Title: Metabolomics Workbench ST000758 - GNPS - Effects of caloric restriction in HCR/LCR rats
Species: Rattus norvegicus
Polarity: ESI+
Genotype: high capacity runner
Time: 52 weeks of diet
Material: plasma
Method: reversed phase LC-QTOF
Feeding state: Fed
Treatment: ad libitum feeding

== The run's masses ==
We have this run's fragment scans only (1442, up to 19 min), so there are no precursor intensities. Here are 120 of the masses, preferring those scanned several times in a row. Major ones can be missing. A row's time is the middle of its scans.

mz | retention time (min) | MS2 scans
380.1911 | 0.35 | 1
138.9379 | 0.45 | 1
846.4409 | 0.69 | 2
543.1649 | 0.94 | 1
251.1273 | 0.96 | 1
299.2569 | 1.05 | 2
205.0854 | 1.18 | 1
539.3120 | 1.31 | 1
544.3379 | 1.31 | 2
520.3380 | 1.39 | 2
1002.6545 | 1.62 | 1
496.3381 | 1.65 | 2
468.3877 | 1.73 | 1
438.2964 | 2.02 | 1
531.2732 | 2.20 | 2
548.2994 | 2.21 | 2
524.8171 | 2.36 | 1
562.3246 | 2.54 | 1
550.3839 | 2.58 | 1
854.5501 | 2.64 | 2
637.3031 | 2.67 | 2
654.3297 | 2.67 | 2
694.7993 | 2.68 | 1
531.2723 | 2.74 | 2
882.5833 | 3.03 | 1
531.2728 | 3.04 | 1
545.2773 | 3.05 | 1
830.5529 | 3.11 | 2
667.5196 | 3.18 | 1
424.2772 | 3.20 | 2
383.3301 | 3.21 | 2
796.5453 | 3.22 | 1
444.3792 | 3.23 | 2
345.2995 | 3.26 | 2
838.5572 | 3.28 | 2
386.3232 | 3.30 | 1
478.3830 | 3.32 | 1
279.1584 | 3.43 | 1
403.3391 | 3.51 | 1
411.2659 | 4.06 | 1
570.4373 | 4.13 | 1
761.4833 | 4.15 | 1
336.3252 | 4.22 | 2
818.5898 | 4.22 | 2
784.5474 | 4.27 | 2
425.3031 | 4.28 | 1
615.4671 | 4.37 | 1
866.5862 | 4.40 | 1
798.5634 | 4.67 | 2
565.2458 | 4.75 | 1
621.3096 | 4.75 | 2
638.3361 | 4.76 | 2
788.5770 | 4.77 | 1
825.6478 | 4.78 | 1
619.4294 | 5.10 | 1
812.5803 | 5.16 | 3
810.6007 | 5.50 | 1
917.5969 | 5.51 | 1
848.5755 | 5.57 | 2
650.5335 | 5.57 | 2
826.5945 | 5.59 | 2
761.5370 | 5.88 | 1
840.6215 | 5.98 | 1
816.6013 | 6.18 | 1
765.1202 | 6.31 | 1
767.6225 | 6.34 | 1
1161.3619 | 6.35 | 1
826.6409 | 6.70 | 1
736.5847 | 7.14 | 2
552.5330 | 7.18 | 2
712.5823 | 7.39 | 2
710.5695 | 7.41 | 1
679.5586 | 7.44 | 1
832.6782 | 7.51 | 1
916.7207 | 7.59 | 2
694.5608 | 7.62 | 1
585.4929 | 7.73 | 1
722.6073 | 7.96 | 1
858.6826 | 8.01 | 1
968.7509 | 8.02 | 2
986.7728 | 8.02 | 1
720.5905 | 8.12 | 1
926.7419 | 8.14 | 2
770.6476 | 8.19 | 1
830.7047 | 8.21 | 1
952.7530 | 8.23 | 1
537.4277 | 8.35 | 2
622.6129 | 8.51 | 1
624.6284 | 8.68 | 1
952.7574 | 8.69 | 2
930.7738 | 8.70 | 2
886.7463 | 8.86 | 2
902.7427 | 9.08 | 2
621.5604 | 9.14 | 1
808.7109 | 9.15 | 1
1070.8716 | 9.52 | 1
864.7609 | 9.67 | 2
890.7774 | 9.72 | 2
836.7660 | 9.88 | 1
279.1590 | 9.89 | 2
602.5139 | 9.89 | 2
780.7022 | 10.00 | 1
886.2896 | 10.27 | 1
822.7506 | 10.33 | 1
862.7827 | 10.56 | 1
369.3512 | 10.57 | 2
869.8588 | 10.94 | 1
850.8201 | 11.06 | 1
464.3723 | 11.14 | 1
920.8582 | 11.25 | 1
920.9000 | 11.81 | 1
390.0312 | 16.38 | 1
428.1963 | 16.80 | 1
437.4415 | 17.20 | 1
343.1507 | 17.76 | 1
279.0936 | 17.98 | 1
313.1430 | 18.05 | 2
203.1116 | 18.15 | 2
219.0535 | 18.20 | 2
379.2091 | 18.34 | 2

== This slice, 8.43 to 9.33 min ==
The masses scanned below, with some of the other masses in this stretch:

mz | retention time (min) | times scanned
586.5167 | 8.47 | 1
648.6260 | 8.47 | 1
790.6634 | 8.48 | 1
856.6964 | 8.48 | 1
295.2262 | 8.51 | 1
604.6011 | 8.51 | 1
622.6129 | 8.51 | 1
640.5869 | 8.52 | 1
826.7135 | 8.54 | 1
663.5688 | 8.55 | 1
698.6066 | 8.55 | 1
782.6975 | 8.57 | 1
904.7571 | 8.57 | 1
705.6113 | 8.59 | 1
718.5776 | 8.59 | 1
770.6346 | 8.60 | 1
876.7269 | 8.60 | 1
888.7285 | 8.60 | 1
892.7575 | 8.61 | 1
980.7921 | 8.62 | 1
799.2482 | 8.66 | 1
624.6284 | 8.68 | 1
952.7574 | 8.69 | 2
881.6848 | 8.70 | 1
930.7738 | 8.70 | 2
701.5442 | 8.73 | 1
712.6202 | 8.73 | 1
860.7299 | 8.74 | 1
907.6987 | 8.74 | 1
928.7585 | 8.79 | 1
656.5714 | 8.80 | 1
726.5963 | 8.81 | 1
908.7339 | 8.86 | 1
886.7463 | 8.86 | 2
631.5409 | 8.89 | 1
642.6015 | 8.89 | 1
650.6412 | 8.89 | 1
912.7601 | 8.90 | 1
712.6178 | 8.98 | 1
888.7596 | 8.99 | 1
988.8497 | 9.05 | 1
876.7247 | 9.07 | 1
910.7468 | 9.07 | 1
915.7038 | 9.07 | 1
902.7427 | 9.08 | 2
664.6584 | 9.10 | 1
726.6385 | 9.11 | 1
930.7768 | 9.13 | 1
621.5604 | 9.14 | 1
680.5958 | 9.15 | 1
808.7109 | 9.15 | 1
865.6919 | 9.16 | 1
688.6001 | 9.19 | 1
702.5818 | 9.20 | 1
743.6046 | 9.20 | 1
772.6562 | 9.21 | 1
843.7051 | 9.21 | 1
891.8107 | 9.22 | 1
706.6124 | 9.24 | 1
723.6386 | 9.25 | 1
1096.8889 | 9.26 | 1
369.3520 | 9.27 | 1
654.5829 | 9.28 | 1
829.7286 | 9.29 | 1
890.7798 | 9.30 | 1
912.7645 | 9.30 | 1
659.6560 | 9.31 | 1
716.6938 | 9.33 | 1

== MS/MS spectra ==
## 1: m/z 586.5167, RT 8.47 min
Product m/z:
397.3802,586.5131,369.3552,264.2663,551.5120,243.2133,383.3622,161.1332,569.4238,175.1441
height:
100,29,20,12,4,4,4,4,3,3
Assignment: Tentative formulas, best first: C38H68NO3+ 0.72. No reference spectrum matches.

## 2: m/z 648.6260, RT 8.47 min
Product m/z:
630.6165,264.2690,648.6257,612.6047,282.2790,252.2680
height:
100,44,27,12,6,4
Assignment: Cer 18:1;O2/24:1, C42H81NO3, [M+H]+; ceramide by its class-specific fragments.
Peak formulas, by exact mass:
264.2690 C18H34N+
282.2790 C18H36NO+
612.6047 C42H78NO+ (2 H2O lost)
630.6165 C42H80NO2+ (H2O lost)
648.6257 precursor

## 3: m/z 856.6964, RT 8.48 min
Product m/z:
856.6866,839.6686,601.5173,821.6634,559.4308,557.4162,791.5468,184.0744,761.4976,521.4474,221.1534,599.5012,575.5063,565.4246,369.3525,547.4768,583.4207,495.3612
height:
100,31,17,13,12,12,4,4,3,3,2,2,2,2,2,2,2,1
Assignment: Precursor loses NH3 to 839.6686, H2O + NH3 to 821.6634. No confident formula. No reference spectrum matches.

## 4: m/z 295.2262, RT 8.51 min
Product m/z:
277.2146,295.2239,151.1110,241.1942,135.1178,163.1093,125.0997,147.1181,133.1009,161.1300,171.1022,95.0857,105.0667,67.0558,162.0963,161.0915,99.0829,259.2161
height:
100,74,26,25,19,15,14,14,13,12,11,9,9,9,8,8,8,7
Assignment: Precursor loses 3 H2O to 241.1942. Tentative formulas, best first: C18H31O3+ 0.92. The first would be C18H30O3 as [M+H]+. Under C18H31O3+: fragments: 277.2146 C18H29O2+, 241.1942 C18H25+, 171.1022 C9H15O3+, 151.1110 C10H15O+, 135.1178 C10H15+, 133.1009 C10H13+, 95.0857 C7H11+. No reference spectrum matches.

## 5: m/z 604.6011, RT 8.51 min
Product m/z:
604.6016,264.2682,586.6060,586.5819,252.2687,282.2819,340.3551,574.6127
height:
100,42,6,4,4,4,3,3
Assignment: Composition C40H78NO2+; not identified further. Confidence 1.00. Likely class: Sphingolipids.
Peak formulas, by exact mass:
252.2687 C17H34N+
264.2682 C18H34N+
340.3551 C22H46NO+
604.6016 precursor

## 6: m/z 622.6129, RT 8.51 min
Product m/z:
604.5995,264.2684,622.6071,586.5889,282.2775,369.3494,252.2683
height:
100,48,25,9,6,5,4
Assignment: [M+H]+ of Cer 18:1;O2/22:0, C40H79NO3 (rule-based lipid annotation).
Peak formulas, by exact mass:
252.2683 C17H34N+
264.2684 C18H34N+
282.2775 C18H36NO+
586.5889 C40H76NO+ (2 H2O lost)
604.5995 C40H78NO2+ (H2O lost)
622.6071 precursor

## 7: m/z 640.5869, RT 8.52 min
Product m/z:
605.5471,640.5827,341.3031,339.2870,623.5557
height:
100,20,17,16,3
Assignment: Ion C39H78NO5+, likely [M+NH4]+ of C39H74O5; structure open. Confidence 1.00. Likely class: Glycerolipids.
Peak formulas, by exact mass:
341.3031 C21H41O3+
605.5471 C39H73O4+ (H2O + NH3 lost)
640.5827 precursor

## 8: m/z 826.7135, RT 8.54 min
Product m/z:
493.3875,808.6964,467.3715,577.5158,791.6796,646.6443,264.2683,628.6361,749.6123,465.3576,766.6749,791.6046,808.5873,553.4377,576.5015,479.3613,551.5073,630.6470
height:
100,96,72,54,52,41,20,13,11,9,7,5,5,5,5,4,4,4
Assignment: Tentative composition C49H96NO8+. This scan alone may not settle the call. Confidence 0.55.
Peak formulas, by exact mass:
264.2683 C18H34N+
467.3715 C28H51O5+
577.5158 C37H69O4+
628.6361 C43H82NO+
646.6443 C47H82+•
791.6796 C49H91O7+ (H2O + NH3 lost)

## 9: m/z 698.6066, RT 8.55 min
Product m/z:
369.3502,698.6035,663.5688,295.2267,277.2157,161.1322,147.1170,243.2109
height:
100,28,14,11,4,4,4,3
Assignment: Ion C45H80NO4+, likely [M+NH4]+ of C45H76O4; structure open. Confidence 0.99. Likely class: Steroids and steroid derivatives.
Peak formulas, by exact mass:
161.1322 C12H17+
277.2157 C18H29O2+
295.2267 C18H31O3+
369.3502 C27H45+
663.5688 C45H75O3+ (H2O + NH3 lost)
698.6035 precursor

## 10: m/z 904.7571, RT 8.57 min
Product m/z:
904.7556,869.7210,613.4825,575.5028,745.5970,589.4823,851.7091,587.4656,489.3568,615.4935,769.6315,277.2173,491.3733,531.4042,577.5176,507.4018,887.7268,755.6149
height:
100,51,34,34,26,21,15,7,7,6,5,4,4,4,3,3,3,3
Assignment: Ion C55H102NO8+, likely [M+NH4]+ of C55H98O8; structure open. Confidence 0.98. Likely class: Glycerolipids.
Peak formulas, by exact mass:
277.2173 C18H29O2+
489.3568 C30H49O5+
491.3733 C30H51O5+
507.4018 C31H55O5+
531.4042 C33H55O5+
575.5028 C37H67O4+
577.5176 C37H69O4+
587.4656 C37H63O5+
589.4823 C37H65O5+
745.5970 C46H81O7+
851.7091 C55H95O6+ (2 H2O + NH3 lost)
869.7210 C55H97O7+ (H2O + NH3 lost)
904.7556 precursor

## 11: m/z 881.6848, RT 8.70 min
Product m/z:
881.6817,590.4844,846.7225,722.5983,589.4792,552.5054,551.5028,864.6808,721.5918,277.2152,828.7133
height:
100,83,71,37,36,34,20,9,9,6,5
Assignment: Tentative composition C53H94NaO8+.
Peak formulas, by exact mass:
721.5918 C42H82NaO7+
864.6808 C53H93NaO7+•
881.6817 precursor

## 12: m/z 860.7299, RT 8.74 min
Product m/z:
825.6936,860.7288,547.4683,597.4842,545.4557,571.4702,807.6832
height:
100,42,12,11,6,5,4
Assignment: Ion C53H98NO7+, likely [M+NH4]+ of C53H94O7; structure open. Confidence 0.95. Likely class: Glycerolipids.
Peak formulas, by exact mass:
545.4557 C35H61O4+
571.4702 C37H63O4+
807.6832 C53H91O5+ (2 H2O + NH3 lost)
825.6936 C53H93O6+ (H2O + NH3 lost)
860.7288 precursor

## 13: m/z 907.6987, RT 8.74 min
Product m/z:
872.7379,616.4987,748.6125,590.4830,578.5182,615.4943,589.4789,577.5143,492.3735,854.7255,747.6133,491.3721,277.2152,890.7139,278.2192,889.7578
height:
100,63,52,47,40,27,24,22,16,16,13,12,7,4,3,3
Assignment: Composition C55H96NaO8+; not identified further. This ion alone may not settle the call.

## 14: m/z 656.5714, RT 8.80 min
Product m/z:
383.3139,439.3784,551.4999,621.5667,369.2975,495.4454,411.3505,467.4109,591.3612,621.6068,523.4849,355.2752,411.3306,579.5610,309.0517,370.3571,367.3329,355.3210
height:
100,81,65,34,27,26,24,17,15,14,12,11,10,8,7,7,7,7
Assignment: Tentative formulas, best first: C41H74N3O3+ 0.24. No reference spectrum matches.

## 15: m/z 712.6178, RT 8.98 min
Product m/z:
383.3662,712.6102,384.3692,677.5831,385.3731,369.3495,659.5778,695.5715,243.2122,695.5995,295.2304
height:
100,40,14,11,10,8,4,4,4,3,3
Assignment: Tentative composition C46H82NO4+. Confidence 0.54.
Peak formulas, by exact mass:
369.3495 C27H45+
383.3662 C28H47+
659.5778 C46H75O2+ (2 H2O + NH3 lost)
677.5831 C46H77O3+ (H2O + NH3 lost)

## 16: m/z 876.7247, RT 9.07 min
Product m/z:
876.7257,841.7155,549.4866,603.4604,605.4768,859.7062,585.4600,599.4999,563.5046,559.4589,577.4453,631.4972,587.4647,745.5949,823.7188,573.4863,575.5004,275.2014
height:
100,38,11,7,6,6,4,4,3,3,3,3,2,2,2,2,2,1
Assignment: Tentative composition C53H98NO8+. Confidence 0.85. Likely class: Glycerolipids.
Peak formulas, by exact mass:
549.4866 C35H65O4+
559.4589 C32H63O7+
563.5046 C36H67O4+
573.4863 C37H65O4+
575.5004 C37H67O4+
577.4453 C35H61O6+
587.4647 C37H63O5+
599.4999 C39H67O4+
603.4604 C37H63O6+
605.4768 C37H65O6+
631.4972 C39H67O6+
745.5949 C46H81O7+
841.7155 C53H95NO6+•
859.7062 C53H95O8+ (NH3 lost)
876.7257 precursor

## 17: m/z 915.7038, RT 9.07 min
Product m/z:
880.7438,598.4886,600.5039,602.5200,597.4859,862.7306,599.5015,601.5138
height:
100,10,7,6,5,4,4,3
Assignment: Composition C57H96NaO7+; not identified further. This ion alone may not settle the call. Much of the strong signal is not assigned to this ion.

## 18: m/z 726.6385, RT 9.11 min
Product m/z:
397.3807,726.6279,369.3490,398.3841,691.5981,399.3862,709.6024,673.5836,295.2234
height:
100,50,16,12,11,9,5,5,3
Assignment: Tentative composition C47H84NO4+. Confidence 0.55.
Ranked candidates for C47H80O4 [M+NH4]+:
CCCCCC=CC=CC(CCCCCCCC(=O)OC1CCC2(C)C(=CCC3C2CCC2(C)C(C(C)CCC(CC)C(C)C)CCC32)C1)OO (in silico): 0.11
something else: 0.89
Peak formulas, by exact mass:
397.3807 C29H49+
691.5981 C47H79O3+ (H2O + NH3 lost)

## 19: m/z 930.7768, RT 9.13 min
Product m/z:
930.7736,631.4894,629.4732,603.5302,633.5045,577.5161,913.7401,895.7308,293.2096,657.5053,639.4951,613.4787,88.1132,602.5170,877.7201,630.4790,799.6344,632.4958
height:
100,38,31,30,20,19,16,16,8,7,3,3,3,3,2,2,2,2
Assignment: Composition C57H104NO8+; not identified further.

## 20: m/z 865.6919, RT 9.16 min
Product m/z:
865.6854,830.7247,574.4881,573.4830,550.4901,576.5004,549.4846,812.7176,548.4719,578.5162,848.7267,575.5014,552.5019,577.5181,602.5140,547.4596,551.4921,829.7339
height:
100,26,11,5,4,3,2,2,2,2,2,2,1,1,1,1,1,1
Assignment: Composition C53H94NaO7+; not identified further. This ion alone may not settle the call.

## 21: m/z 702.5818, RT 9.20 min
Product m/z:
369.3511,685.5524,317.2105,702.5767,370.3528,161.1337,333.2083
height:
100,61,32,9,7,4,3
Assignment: Tentative composition C45H77NNaO3+. This ion alone may not settle the call. Confidence 0.79.
Peak formulas, by exact mass:
685.5524 C45H74NaO3+ (NH3 lost)
702.5767 precursor

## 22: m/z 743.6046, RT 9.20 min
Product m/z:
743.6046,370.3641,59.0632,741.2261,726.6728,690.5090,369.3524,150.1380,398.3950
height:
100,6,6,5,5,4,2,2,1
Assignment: Tentative composition C49H79N2O3+. This ion alone may not settle the call.

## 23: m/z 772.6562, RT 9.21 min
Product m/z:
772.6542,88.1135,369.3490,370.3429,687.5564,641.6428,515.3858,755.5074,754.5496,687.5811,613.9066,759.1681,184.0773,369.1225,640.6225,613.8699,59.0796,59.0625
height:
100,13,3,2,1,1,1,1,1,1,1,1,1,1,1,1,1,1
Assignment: Tentative composition C50H87NNaO3+. This ion alone may not settle the call.

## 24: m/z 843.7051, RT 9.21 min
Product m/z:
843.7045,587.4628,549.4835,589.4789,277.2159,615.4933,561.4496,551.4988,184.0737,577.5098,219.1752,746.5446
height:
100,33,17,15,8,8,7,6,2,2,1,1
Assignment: Tentative composition C53H95O7+. This ion alone may not settle the call.

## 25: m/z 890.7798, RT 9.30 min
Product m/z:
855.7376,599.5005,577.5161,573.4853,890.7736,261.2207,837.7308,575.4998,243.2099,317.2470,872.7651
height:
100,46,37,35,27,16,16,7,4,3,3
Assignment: Composition C55H104NO7+; not identified further.

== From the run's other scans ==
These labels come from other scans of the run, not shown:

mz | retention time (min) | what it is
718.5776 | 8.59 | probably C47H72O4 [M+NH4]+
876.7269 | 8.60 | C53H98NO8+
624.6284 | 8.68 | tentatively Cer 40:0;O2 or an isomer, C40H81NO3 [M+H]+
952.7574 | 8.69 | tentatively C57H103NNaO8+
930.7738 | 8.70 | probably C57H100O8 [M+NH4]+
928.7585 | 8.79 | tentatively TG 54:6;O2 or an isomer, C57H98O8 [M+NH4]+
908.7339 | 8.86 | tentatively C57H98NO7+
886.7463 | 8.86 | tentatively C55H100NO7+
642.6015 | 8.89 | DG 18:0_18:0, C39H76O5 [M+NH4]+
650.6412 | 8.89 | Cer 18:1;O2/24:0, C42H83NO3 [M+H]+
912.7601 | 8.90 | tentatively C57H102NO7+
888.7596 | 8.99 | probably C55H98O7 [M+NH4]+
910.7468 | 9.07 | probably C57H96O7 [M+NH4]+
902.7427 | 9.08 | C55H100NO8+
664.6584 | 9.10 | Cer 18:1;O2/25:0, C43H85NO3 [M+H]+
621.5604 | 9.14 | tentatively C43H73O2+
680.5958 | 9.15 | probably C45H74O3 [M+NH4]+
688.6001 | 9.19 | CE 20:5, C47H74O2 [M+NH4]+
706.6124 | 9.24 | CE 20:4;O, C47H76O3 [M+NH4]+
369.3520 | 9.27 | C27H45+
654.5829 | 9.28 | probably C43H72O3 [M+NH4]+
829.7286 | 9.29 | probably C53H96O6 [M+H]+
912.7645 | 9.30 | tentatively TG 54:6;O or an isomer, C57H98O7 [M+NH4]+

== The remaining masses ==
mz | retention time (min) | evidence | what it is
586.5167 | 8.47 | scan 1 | unknown
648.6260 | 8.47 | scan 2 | Cer 18:1;O2/24:1, C42H81NO3 [M+H]+
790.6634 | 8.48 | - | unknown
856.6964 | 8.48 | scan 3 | unknown
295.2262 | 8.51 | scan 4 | unknown
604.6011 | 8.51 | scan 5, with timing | probably [M+H-H2O]+ of the molecule that gives 622.6129 (Cer 18:1;O2/22:0)
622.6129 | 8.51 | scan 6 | Cer 18:1;O2/22:0, C40H79NO3 [M+H]+
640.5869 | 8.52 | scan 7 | probably C39H74O5 [M+NH4]+
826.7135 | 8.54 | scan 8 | tentatively C49H96NO8+
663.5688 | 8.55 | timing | probably [M+H-H2O]+ of the molecule that gives 698.6066 (C45H76O4)
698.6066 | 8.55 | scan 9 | probably C45H76O4 [M+NH4]+
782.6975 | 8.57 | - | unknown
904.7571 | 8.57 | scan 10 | probably C55H98O8 [M+NH4]+
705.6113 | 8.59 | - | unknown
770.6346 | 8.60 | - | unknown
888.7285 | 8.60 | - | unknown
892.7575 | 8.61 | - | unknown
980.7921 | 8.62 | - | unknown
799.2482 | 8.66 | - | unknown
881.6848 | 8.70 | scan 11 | tentatively C53H94NaO8+
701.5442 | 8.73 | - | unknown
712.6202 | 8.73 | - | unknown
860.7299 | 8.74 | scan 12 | probably C53H94O7 [M+NH4]+
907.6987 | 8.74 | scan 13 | probably C55H96NaO8+
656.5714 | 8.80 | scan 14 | unknown
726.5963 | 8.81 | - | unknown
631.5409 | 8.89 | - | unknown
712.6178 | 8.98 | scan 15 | tentatively C46H82NO4+
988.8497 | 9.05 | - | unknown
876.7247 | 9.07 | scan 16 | tentatively C53H98NO8+
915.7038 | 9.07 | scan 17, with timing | probably C57H96NaO7+ (the spectrum may be mixed), though it may just be [M+2Na-H]+ of the molecule that gives 888.7596 (C55H98O7)
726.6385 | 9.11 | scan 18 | tentatively C47H84NO4+
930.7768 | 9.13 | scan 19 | probably C57H104NO8+
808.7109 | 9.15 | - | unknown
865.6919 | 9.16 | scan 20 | probably C53H94NaO7+
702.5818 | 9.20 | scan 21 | tentatively C45H77NNaO3+
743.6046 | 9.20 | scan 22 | tentatively C49H79N2O3+
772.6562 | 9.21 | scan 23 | tentatively C50H87NNaO3+
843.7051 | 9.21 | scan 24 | tentatively C53H95O7+
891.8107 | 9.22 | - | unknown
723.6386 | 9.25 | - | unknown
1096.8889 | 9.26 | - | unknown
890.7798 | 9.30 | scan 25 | probably C55H104NO7+
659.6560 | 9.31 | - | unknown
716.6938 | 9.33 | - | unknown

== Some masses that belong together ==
- At 8.51 min, 2 masses probably come from one molecule, Cer 18:1;O2/22:0 (C40H79NO3): 622.6129 [M+H]+ and 604.6011 [M+H-H2O]+.
- At 8.55 min, 2 masses probably come from one molecule, C45H76O4: 698.6066 [M+NH4]+ and 663.5688 [M+H-H2O]+.